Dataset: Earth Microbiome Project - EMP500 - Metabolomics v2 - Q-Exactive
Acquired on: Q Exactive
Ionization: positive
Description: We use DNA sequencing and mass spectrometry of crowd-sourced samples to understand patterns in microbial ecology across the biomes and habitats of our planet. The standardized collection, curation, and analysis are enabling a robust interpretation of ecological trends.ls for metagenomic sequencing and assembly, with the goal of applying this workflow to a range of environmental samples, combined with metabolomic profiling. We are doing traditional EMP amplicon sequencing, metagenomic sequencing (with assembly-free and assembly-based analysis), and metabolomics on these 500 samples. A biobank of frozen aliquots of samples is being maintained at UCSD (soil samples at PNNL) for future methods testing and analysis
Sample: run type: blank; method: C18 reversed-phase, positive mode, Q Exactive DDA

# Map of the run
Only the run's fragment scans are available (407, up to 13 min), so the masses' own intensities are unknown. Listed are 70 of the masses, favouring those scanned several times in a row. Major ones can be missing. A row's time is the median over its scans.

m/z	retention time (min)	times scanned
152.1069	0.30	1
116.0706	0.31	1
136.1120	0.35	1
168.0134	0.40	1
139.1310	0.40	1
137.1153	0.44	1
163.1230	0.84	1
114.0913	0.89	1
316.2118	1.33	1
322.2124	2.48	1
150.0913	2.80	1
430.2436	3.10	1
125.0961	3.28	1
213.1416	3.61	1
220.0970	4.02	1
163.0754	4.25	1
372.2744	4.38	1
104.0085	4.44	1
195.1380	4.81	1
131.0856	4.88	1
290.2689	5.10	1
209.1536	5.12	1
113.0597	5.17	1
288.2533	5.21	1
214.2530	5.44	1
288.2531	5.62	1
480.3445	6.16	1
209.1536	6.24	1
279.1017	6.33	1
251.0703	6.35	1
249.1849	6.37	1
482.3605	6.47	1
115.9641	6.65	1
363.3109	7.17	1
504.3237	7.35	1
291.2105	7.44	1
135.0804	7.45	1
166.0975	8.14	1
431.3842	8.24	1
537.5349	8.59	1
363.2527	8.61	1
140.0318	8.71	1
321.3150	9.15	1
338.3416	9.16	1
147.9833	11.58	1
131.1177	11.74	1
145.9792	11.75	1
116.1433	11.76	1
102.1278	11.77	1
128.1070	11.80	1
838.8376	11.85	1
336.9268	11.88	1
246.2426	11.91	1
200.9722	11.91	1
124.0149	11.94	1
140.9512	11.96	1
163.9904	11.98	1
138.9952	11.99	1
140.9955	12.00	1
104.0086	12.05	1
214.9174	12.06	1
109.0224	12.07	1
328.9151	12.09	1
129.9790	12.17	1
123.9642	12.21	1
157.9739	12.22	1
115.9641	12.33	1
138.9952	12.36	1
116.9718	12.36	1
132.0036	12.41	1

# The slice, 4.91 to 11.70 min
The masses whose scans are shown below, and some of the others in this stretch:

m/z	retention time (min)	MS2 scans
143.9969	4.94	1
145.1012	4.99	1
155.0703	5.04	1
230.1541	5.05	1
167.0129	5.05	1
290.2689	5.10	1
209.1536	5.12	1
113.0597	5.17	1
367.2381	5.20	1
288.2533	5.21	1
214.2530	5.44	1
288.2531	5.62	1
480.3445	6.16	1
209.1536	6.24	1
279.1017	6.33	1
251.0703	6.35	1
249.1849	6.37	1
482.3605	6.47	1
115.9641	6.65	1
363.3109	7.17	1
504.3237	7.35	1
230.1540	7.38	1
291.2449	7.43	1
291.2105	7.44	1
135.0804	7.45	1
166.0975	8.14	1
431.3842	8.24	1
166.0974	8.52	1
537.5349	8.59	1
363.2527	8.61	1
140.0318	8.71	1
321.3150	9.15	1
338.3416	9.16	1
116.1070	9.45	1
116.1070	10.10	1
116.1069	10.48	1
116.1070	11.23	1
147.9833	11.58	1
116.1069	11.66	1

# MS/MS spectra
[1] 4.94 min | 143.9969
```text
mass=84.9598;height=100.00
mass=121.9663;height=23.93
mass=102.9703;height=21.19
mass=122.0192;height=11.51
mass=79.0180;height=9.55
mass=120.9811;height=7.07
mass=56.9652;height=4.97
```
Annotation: Likely inorganic or metal-containing ion. Estimated probability 0.80.

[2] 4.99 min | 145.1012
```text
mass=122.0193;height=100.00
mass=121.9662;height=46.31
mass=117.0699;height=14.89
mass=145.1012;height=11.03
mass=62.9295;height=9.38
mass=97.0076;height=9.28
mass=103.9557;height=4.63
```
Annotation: The ion is C11H13+. A better scan would help confirm this. Some main peaks are unassigned, so the spectrum may be mixed.

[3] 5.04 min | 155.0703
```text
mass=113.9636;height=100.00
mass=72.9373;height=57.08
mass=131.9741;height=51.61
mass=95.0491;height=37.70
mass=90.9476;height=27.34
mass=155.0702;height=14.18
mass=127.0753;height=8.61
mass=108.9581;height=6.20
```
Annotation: The ion is C8H11O3+. Some main peaks are unassigned, so the spectrum may be mixed.

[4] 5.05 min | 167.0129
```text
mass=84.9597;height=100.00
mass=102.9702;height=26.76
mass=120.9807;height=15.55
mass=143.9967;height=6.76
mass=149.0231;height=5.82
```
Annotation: Likely inorganic or metal-containing ion. Estimated probability 0.80.

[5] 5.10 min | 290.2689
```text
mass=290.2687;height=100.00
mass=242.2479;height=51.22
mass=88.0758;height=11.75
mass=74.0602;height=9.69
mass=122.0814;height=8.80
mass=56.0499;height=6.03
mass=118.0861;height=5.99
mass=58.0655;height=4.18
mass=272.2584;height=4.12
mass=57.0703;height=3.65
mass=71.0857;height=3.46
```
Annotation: Tentatively N,N-bis(2-hydroxyethyl)dodecan-1-amine oxide, CCCCCCCCCCCC[N+]([O-])(CCO)CCO or a related isomer (C16H35NO3, [M+H]+). Estimated probability 0.51. Class: Organonitrogen compounds.
Structure candidates for C16H35NO3 [M+H]+, most likely first: N,N-bis(2-hydroxyethyl)dodecan-1-amine oxide, CCCCCCCCCCCC[N+]([O-])(CCO)CCO: 47%; other: 53%
Annotated peaks: 290.2687 precursor; 272.2584 C16H34NO2+ (loss of H2O); 242.2479 C15H32NO+ (loss of CH4O2); 122.0814 C4H12NO3+; 118.0861 C5H12NO2+; 88.0758 C4H10NO+; 74.0602 C3H8NO+; 71.0857 C5H11+; 58.0655 C3H8N+; 57.0703 C4H9+; 56.0499 C3H6N+

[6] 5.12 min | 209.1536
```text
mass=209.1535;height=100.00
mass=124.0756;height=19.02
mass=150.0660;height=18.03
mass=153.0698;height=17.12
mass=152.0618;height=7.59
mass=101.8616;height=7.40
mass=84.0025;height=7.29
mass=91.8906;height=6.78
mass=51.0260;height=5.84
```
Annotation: The ion is C13H21O2+. A better scan would help confirm this.

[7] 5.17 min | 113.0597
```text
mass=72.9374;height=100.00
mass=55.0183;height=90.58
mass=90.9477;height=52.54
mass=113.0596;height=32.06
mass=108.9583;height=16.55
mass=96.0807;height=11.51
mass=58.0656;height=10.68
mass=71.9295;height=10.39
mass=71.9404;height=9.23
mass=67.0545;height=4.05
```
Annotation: The ion is C6H9O2+. A better scan would help confirm this. Some main peaks are unassigned, so the spectrum may be mixed.

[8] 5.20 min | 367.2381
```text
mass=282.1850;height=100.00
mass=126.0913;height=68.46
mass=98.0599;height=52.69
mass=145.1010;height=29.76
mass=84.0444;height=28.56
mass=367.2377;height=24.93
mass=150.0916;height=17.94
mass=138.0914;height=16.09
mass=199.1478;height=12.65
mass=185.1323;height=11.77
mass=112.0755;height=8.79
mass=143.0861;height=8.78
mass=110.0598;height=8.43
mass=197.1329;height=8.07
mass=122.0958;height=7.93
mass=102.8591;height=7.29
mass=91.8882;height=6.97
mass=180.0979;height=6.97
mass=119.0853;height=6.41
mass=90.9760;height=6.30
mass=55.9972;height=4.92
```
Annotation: Best ion formula, uncertain: C23H31N2O2+. Estimated probability 0.66.
Annotated peaks: 367.2377 precursor; 282.1850 C19H24NO+ (loss of C4H7NO); 199.1478 C15H19+; 197.1329 C15H17+; 185.1323 C14H17+; 150.0916 C9H12NO+; 145.1010 C11H13+; 143.0861 C11H11+; 138.0914 C8H12NO+; 126.0913 C7H12NO+; 122.0958 C8H12N+; 119.0853 C9H11+; 112.0755 C6H10NO+; 110.0598 C6H8NO+; 98.0599 C5H8NO+; 84.0444 C4H6NO+

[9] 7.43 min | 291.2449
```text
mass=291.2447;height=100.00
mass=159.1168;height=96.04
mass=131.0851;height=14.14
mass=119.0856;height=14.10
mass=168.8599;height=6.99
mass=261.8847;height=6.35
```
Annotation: Best ion formula, uncertain: C18H36K+. Another ion of the same compound would help confirm this.

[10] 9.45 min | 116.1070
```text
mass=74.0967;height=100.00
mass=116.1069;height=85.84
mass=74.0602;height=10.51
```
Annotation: The ion is C6H14NO+. Estimated probability 0.99. Class: Carboxylic acids and derivatives.
Annotated peaks: 116.1069 precursor; 74.0967 C4H12N+ (loss of C2H2O); 74.0602 C3H8NO+ (loss of C3H6)

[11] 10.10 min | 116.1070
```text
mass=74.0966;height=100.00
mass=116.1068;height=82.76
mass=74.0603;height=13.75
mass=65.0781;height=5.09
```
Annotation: The ion is C6H14NO+. Estimated probability 1.00. Class: Carboxylic acids and derivatives.
Annotated peaks: 116.1068 precursor; 74.0966 C4H12N+ (loss of C2H2O); 74.0603 C3H8NO+ (loss of C3H6)

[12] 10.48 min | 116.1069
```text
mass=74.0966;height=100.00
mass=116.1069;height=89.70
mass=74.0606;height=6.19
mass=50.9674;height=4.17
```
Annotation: The ion is C6H14NO+. Estimated probability 1.00. Class: Carboxylic acids and derivatives.
Annotated peaks: 116.1069 precursor; 74.0966 C4H12N+ (loss of C2H2O); 74.0606 C3H8NO+ (loss of C3H6)

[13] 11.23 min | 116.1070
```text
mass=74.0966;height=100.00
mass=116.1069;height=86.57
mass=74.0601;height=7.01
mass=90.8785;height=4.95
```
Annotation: The ion is C6H14NO+. Estimated probability 1.00. Class: Carboxylic acids and derivatives.
Annotated peaks: 116.1069 precursor; 74.0966 C4H12N+ (loss of C2H2O); 74.0601 C3H8NO+ (loss of C3H6)

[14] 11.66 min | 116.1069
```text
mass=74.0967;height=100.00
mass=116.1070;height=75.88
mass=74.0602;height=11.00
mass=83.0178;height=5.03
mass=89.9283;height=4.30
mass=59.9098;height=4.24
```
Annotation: The ion is C6H14NO+. Estimated probability 1.00. Class: Carboxylic acids and derivatives.
Annotated peaks: 116.1070 precursor; 74.0967 C4H12N+ (loss of C2H2O); 74.0602 C3H8NO+ (loss of C3H6)

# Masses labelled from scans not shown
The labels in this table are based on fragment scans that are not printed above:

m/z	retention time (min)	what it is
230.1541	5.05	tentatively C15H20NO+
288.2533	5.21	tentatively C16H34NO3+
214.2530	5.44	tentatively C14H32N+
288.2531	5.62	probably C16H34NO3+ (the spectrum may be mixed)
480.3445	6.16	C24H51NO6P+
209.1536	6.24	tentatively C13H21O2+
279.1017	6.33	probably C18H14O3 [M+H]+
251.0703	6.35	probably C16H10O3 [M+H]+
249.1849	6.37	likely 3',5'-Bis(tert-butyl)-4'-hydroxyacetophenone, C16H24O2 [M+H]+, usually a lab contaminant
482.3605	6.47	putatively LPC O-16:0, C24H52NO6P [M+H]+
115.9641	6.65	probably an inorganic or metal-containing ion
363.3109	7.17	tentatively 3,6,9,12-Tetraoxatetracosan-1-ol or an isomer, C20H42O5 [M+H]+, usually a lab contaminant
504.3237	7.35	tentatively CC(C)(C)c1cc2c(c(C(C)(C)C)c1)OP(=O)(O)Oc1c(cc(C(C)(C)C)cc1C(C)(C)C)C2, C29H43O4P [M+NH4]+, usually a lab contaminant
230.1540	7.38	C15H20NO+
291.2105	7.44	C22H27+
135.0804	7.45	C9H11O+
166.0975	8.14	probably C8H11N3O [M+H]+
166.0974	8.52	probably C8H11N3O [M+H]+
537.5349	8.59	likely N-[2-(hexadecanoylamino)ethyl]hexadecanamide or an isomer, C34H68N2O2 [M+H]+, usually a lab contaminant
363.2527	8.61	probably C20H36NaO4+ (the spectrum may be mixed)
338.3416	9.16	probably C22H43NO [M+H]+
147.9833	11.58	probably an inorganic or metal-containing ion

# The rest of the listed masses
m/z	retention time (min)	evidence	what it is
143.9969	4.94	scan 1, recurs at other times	probably an inorganic or metal-containing ion (perhaps background, or a peak's tail)
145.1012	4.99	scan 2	probably C11H13+ (the spectrum may be mixed)
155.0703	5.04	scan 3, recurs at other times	probably C8H11O3+ (the spectrum may be mixed) (perhaps background, or a peak's tail)
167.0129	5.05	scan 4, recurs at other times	probably an inorganic or metal-containing ion (perhaps background, or a peak's tail)
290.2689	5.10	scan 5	tentatively N,N-bis(2-hydroxyethyl)dodecan-1-amine oxide or an isomer, C16H35NO3 [M+H]+, usually a lab contaminant
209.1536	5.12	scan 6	probably C13H21O2+
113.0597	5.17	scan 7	probably C6H9O2+ (the spectrum may be mixed)
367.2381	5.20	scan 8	tentatively C23H31N2O2+
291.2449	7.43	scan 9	tentatively C18H36K+
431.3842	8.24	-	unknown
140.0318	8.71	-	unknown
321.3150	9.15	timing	probably [M+H-NH3]+ of the molecule that gives 338.3416 (C22H43NO)
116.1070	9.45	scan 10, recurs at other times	C6H14NO+ (perhaps background, or a peak's tail)
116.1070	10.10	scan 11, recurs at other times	C6H14NO+ (perhaps background, or a peak's tail)
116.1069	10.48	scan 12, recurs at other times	C6H14NO+ (perhaps background, or a peak's tail)
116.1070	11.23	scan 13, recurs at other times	C6H14NO+ (perhaps background, or a peak's tail)
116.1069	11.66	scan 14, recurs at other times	C6H14NO+ (perhaps background, or a peak's tail)

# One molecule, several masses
- At 9.16 min, 2 masses probably come from one molecule, C22H43NO: 338.3416 [M+H]+ and 321.3150 [M+H-NH3]+.